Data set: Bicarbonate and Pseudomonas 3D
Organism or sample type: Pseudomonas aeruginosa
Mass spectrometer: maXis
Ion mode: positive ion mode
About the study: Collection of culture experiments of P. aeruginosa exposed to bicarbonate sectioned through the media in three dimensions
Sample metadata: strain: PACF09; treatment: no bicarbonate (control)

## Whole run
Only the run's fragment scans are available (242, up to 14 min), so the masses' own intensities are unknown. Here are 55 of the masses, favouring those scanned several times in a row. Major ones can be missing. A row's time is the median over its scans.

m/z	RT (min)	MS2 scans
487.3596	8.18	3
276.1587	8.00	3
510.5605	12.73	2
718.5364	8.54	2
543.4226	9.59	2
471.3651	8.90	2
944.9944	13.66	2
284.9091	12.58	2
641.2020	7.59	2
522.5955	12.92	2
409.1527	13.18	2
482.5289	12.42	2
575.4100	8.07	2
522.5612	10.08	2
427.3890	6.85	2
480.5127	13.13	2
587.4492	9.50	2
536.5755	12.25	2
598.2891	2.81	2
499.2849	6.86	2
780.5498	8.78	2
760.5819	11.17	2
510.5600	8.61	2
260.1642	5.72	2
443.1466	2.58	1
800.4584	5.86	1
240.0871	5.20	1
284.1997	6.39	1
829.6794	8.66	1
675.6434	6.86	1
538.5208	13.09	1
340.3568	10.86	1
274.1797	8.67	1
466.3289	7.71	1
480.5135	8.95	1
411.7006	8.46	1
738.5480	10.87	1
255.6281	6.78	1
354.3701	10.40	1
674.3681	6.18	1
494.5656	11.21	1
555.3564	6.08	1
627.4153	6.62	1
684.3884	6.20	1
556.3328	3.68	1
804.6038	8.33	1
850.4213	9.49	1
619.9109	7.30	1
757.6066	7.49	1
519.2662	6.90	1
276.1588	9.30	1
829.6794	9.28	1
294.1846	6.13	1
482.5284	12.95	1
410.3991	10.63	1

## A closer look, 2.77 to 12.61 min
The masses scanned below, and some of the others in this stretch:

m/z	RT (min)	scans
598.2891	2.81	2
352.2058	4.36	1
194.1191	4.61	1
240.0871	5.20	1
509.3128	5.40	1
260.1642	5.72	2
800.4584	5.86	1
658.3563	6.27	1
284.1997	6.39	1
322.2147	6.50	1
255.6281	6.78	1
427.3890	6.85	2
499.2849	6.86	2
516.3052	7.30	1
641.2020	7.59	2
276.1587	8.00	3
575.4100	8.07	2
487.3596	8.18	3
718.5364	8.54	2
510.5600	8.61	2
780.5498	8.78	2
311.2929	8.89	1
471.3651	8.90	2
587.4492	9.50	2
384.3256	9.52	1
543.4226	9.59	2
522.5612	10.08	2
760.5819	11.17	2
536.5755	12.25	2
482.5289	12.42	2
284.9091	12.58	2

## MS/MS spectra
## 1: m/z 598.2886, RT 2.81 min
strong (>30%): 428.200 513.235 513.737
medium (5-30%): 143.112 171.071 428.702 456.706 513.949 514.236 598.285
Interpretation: No formula scored well. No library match.

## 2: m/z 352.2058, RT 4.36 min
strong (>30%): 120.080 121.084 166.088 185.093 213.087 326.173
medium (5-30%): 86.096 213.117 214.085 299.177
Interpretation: Small ions: 120.080 C8H10N+, 86.096 C5H12N+. Commonly read as 120.080 (phenylalanine immonium), 86.096 (leucine or isoleucine immonium), though other structures fit. No formula scored well. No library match.

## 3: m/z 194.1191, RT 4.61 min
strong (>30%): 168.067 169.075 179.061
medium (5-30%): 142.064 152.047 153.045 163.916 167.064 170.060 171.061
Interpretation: No formula scored well. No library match.

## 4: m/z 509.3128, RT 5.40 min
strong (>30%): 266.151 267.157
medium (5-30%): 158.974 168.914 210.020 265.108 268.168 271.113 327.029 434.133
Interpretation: Tentative composition C32H42N2NaO2+. Another ion of the same compound would help confirm this. Estimated probability 0.85.
Assigned peaks:
  271.113 = C20H15O+
  267.157 = C16H22NNaO+•
  266.151 = C16H21NNaO+

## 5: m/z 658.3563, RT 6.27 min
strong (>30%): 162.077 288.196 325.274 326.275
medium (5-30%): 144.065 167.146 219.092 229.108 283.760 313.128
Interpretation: Small ions: 144.065 C6H10NO3+. No formula scored well. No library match.

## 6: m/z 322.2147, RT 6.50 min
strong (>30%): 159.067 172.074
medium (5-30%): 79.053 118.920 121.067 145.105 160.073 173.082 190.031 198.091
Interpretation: Tentative composition C20H29NNaO+.

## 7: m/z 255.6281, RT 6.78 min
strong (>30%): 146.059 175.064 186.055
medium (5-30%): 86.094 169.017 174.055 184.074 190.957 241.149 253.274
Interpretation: No formula scored well. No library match.

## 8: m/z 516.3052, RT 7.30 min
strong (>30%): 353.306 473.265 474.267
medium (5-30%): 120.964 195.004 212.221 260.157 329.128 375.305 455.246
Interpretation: Tentatively the lipid LPE 19:1 (C24H48NO7P, [M+Na]+).

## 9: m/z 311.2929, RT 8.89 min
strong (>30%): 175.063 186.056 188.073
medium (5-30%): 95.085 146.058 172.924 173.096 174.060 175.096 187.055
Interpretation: Small ions: 95.085 C7H11+. No formula scored well. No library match.

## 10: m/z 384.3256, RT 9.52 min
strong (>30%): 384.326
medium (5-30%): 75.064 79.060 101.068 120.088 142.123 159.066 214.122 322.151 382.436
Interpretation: Tentative composition C26H42NO+. This scan alone may not settle the call.

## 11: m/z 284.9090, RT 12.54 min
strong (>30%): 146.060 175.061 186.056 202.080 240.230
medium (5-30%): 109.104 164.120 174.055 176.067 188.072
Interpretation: No formula scored well. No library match.

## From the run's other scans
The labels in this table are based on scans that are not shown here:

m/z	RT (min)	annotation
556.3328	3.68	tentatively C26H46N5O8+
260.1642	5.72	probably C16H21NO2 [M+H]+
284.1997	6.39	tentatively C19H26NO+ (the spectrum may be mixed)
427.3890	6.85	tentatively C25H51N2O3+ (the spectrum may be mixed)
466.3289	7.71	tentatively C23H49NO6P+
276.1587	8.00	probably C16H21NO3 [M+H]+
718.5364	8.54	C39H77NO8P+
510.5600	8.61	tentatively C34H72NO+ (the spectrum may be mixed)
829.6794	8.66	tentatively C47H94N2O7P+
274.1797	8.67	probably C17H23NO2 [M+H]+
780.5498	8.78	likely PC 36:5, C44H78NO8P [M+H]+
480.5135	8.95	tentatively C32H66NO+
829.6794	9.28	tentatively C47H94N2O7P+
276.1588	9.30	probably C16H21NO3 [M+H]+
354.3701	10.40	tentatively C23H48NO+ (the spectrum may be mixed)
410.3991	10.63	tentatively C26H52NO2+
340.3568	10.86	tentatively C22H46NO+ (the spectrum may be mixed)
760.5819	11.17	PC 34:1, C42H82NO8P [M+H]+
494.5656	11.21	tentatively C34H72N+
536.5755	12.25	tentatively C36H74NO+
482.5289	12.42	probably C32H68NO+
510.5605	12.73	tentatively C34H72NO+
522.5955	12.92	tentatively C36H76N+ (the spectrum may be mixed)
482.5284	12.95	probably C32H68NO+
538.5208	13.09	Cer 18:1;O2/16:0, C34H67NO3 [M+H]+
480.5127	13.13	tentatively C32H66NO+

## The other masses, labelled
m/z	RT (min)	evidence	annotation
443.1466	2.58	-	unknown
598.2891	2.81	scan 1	unknown
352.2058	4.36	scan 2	unknown
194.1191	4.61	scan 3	unknown
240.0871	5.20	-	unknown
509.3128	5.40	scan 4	tentatively C32H42N2NaO2+
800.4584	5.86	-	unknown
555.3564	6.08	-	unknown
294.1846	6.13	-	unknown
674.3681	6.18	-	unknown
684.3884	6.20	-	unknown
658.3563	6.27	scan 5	unknown
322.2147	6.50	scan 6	tentatively C20H29NNaO+
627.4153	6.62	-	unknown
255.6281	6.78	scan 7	unknown
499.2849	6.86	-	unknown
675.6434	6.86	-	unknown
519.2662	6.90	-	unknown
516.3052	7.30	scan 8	tentatively LPE 19:1, C24H48NO7P [M+Na]+
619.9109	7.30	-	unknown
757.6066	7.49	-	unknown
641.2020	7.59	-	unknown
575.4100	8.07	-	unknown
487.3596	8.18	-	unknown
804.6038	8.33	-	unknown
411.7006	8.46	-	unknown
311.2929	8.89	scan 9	unknown
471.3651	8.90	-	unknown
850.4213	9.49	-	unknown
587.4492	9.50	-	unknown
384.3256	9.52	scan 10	tentatively C26H42NO+
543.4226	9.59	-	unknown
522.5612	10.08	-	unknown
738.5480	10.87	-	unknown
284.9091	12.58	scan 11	unknown
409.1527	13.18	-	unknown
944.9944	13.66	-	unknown